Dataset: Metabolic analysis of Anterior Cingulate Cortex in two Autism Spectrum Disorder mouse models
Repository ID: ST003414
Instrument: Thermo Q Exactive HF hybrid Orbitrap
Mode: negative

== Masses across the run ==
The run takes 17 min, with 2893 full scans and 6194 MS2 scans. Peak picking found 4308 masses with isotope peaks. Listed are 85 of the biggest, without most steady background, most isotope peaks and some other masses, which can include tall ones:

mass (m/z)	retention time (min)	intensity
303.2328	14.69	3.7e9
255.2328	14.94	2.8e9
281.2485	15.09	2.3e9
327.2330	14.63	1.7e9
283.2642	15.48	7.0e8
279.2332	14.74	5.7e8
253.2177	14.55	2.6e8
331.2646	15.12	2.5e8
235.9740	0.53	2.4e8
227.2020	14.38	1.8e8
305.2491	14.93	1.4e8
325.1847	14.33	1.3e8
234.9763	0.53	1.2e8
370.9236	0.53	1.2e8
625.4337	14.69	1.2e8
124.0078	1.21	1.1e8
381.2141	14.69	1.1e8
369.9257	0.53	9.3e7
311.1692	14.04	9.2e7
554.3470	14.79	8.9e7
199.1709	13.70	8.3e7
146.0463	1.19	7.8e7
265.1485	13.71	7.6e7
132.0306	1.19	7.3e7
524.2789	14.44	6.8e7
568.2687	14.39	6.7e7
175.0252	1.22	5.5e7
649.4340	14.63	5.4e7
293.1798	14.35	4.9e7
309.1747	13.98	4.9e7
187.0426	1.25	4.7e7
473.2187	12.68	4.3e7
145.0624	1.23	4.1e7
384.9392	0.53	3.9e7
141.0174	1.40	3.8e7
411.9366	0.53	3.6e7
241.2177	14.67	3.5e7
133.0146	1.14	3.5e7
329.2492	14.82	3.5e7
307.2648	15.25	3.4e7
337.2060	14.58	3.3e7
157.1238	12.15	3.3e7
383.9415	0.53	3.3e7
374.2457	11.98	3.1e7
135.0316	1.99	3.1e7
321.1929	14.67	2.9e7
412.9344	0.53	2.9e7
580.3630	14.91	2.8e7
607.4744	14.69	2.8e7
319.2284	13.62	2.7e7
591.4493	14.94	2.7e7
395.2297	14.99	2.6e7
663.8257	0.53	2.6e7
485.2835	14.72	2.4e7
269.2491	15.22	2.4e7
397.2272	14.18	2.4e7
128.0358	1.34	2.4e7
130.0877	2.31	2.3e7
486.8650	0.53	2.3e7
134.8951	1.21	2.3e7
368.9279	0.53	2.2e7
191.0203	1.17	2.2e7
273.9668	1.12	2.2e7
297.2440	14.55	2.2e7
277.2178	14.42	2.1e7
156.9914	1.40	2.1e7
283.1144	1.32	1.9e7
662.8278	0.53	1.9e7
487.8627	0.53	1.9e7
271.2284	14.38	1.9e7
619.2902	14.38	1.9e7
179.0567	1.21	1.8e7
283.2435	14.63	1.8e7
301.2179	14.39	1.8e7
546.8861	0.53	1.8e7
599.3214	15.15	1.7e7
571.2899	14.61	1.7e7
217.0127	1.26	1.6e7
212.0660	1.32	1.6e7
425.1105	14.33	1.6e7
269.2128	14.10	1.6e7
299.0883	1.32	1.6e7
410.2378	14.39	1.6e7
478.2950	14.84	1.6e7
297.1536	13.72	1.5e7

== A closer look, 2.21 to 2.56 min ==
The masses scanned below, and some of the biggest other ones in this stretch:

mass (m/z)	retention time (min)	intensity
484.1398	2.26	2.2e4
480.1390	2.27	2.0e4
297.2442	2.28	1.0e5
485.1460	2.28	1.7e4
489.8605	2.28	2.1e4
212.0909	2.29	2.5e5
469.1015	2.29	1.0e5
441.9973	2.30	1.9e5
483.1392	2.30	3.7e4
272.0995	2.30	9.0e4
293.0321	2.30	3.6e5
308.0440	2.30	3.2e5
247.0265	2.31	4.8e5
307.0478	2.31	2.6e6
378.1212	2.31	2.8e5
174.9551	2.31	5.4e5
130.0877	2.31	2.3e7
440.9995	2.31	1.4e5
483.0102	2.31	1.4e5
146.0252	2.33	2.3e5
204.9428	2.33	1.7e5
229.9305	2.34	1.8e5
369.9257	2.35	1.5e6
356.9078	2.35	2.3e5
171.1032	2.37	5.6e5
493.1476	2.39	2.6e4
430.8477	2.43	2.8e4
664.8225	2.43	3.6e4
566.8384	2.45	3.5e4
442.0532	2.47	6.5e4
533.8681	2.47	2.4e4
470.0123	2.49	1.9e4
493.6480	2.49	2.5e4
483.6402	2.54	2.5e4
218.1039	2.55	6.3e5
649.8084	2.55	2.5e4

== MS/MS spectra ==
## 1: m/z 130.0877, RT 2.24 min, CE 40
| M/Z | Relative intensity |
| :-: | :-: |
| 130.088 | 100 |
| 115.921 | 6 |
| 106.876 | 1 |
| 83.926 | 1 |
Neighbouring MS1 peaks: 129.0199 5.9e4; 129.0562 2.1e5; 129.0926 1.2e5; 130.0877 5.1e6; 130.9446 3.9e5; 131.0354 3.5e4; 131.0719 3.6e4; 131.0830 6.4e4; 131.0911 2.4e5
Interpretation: The ion is C6H12NO2-.

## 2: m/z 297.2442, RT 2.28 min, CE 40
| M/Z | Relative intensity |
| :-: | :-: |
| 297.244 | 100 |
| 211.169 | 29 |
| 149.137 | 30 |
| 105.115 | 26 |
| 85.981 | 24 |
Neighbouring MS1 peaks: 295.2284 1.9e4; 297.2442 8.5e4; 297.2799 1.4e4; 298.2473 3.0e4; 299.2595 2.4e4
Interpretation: Tentative composition C18H33O3-.

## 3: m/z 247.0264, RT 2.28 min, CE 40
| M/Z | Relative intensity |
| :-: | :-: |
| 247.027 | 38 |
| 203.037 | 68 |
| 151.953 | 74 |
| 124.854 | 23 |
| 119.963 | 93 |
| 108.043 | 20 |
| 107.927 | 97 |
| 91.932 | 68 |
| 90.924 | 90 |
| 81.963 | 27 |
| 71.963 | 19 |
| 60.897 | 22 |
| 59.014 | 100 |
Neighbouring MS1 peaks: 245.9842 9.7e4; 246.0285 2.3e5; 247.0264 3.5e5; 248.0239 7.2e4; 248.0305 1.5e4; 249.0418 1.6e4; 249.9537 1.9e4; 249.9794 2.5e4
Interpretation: Likely inorganic or metal-containing ion. Confidence 0.80.

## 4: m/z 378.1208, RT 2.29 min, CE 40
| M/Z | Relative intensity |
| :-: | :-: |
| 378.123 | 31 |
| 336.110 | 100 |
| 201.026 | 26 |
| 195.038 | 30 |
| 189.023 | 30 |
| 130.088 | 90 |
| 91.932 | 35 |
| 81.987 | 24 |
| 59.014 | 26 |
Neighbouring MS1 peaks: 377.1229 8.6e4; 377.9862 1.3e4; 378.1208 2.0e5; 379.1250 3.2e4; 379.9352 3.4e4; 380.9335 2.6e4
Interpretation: Neutral losses: C2H2O to 336.110.

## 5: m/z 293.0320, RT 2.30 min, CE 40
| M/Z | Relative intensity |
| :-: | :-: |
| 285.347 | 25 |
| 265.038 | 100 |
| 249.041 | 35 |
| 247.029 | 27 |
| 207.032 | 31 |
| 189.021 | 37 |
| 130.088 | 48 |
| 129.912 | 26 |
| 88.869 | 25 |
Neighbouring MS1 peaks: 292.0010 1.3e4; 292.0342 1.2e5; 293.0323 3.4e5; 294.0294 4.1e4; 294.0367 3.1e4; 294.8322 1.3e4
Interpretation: Neutral losses: CO to 265.038, C3H2O3 to 207.032.

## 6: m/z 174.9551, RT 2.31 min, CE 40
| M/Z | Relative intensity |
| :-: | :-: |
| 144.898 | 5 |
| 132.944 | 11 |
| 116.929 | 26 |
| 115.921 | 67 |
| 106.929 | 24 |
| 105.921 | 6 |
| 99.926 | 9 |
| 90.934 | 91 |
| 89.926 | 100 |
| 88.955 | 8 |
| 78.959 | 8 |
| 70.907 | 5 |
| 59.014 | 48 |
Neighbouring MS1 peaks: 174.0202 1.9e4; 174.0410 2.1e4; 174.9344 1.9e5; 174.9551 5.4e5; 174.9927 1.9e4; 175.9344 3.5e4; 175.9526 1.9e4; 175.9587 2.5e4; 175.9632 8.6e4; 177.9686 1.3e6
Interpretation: Likely inorganic or metal-containing ion. Confidence 0.80.

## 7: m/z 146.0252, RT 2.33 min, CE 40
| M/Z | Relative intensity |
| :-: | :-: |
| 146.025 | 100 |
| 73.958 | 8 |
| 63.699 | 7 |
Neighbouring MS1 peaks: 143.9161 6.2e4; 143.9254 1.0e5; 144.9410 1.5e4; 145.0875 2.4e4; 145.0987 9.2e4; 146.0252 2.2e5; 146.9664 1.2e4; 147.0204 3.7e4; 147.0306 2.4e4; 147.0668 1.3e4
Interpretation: Tentative composition C8H4NO2-. A better scan would help confirm this.

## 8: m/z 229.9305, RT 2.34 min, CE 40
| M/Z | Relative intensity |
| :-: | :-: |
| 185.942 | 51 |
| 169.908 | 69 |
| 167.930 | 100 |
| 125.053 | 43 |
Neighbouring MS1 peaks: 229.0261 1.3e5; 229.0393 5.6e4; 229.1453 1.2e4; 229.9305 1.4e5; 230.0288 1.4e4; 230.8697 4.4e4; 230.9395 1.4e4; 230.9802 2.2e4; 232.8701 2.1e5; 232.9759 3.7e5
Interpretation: Likely inorganic or metal-containing ion. Confidence 0.65.

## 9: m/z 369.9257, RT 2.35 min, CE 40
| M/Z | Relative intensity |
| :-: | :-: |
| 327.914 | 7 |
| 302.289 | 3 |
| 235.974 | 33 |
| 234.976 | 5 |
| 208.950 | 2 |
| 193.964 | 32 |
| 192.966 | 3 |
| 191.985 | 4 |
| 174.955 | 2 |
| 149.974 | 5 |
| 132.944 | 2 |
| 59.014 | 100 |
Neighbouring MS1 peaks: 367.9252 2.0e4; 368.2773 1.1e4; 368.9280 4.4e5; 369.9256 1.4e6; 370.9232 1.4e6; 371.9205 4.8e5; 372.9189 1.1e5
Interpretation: Likely inorganic or metal-containing ion. Confidence 0.80.

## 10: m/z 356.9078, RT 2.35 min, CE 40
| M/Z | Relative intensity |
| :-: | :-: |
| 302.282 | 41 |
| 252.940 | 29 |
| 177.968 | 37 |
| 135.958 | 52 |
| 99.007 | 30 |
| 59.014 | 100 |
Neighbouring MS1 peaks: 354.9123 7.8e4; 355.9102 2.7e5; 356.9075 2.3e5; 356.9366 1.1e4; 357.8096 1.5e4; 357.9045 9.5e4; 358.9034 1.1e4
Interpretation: Likely inorganic or metal-containing ion. A better scan would help confirm this. Confidence 0.78.

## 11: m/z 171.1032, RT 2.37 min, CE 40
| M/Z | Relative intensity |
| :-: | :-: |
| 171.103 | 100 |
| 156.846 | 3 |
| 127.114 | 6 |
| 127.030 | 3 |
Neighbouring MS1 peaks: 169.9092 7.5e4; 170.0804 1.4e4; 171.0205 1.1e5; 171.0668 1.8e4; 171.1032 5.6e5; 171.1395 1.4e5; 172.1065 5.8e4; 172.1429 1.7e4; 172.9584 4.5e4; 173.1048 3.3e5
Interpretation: The ion is C9H15O3-. A better scan would help confirm this. Confidence 0.91.
Assigned peaks: 171.103: C9H15O3- precursor; 127.114: C8H15O- loss of CO2

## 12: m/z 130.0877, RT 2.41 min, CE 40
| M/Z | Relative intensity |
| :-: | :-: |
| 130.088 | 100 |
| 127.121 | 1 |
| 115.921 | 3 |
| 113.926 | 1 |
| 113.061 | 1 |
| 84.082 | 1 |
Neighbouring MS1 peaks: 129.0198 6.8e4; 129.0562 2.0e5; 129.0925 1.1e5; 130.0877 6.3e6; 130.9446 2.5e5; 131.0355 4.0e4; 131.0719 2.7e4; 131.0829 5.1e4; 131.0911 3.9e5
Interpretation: The ion is C6H12NO2-.

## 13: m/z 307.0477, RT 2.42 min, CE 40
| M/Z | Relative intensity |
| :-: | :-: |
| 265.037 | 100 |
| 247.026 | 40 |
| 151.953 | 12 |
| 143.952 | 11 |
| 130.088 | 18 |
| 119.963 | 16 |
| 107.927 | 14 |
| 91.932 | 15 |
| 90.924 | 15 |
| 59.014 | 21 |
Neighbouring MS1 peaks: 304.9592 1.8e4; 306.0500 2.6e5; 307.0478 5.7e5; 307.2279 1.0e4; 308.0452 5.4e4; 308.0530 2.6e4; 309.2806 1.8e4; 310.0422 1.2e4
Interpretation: Tentative composition C14H11O8-.

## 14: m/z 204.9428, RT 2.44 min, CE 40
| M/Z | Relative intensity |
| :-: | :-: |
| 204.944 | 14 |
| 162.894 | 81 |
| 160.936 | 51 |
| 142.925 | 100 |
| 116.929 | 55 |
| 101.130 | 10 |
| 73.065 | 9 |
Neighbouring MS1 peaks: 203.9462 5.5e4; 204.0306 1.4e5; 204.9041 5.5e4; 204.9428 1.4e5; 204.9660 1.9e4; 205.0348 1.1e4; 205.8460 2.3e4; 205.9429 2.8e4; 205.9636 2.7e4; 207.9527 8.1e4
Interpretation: Likely inorganic or metal-containing ion. Confidence 0.80.

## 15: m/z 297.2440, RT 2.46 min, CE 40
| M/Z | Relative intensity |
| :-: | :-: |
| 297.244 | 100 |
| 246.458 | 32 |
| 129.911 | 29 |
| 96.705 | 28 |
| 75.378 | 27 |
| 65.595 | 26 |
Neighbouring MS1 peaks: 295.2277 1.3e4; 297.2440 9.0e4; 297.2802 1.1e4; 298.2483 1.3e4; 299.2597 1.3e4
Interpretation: Tentative composition C18H33O3-. A better scan would help confirm this. Much of the strong signal is not assigned to this ion.

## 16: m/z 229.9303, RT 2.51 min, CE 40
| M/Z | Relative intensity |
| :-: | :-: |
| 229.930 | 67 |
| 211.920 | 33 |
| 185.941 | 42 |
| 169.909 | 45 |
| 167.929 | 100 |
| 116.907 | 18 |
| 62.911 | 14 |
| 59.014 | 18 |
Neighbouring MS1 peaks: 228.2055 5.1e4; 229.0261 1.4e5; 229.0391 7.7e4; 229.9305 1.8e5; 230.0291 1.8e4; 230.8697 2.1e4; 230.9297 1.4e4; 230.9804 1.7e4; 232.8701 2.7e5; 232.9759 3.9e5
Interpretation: Likely inorganic or metal-containing ion. Confidence 0.80.

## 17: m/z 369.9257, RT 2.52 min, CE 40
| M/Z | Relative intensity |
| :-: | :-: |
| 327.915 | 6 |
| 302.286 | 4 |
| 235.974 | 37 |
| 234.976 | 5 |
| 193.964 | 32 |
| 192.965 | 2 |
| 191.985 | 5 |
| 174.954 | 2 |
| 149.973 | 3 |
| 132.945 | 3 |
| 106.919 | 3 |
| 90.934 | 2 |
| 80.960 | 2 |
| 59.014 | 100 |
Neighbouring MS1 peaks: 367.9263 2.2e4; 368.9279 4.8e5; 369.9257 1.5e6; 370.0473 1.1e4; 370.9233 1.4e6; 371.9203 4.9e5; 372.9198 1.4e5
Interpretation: Likely inorganic or metal-containing ion. Confidence 0.80.

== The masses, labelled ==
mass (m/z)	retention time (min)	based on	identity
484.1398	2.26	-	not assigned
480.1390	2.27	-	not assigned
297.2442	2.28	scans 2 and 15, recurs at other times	tentatively C18H33O3- (perhaps background, or a peak's tail)
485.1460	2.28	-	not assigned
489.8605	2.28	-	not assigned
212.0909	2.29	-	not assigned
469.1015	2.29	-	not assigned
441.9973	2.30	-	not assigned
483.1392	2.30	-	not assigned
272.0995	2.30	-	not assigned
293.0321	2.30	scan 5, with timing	probably [M+HCOO]- of the molecule that gives 307.0478 (tentatively C12H8O6)
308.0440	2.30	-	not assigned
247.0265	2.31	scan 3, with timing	probably [M-H]- of the molecule that gives 307.0478 (tentatively C12H8O6)
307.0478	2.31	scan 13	tentatively C14H11O8-, which with 247.0265 and 293.0321 fits [M+CH3COO]- of C12H8O6
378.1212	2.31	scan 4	not assigned
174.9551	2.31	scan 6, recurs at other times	probably an inorganic or metal-containing ion (perhaps background, or a peak's tail)
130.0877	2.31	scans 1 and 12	probably C6H12NO2-
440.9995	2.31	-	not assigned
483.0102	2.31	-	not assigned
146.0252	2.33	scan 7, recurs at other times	tentatively C8H4NO2- (perhaps background, or a peak's tail)
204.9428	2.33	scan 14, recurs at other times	probably an inorganic or metal-containing ion (perhaps background, or a peak's tail)
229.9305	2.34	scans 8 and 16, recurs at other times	probably an inorganic or metal-containing ion (perhaps background, or a peak's tail)
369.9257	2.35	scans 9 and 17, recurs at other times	probably an inorganic or metal-containing ion (perhaps background, or a peak's tail)
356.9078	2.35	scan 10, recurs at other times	probably an inorganic or metal-containing ion (perhaps background, or a peak's tail)
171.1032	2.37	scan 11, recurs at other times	probably C9H15O3- (perhaps background, or a peak's tail)
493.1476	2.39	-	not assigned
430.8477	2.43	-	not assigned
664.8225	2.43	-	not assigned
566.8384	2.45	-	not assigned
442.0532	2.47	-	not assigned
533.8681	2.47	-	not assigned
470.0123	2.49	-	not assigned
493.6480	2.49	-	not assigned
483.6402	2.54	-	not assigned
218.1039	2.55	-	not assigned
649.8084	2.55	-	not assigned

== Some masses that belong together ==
- At 2.31 min, 3 masses probably come from one molecule, C12H8O6: 307.0478 [M+CH3COO]-, 247.0265 [M-H]- and 293.0321 [M+HCOO]-.